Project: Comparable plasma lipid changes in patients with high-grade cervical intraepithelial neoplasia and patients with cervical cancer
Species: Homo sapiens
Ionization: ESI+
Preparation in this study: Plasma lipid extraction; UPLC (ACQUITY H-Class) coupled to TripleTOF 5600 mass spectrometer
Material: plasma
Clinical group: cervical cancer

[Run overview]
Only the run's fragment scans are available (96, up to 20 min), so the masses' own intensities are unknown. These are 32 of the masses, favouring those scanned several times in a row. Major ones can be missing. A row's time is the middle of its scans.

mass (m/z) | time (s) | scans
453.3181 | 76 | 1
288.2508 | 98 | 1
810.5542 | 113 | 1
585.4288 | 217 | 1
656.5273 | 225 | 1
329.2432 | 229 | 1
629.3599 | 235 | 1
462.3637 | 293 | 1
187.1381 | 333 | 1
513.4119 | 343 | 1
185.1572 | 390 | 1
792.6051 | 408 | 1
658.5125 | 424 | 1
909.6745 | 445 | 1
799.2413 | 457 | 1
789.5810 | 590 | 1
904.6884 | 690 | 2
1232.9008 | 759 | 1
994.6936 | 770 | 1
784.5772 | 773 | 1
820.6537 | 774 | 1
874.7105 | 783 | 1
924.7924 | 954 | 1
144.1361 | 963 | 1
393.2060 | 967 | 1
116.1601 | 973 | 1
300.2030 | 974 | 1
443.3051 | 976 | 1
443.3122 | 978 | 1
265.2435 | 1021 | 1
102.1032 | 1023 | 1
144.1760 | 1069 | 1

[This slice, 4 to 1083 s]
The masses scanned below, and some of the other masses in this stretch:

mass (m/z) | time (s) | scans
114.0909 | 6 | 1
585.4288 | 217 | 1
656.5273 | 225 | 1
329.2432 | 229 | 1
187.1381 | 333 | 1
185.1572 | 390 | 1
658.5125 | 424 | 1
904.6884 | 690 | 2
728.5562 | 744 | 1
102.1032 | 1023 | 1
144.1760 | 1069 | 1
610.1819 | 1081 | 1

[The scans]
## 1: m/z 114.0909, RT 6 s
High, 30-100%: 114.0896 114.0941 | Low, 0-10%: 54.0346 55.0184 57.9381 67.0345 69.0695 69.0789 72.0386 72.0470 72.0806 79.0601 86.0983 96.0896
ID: Ion formula probably C6H12NO+.

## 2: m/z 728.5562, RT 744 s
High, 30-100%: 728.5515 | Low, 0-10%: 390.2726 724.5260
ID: The ion is C41H79NO7P+. Likely class: Glycerophospholipids. A better scan would help confirm this.

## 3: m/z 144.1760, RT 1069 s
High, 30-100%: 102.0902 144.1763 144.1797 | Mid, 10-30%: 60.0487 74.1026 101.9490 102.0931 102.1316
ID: Ion formula probably C9H22N+.

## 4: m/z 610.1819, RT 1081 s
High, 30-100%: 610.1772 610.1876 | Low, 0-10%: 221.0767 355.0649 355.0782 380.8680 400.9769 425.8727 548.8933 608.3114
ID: Likely siloxane background ion. A better scan would help confirm this.

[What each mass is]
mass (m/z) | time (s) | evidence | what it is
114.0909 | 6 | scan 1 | tentatively C6H12NO+
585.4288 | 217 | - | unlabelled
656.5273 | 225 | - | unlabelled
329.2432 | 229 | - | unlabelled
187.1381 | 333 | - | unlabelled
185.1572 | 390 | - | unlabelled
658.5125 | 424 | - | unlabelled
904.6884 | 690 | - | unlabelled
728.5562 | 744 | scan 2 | probably C41H79NO7P+
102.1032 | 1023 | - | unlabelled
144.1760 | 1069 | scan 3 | tentatively C9H22N+
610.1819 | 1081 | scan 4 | probably a siloxane background ion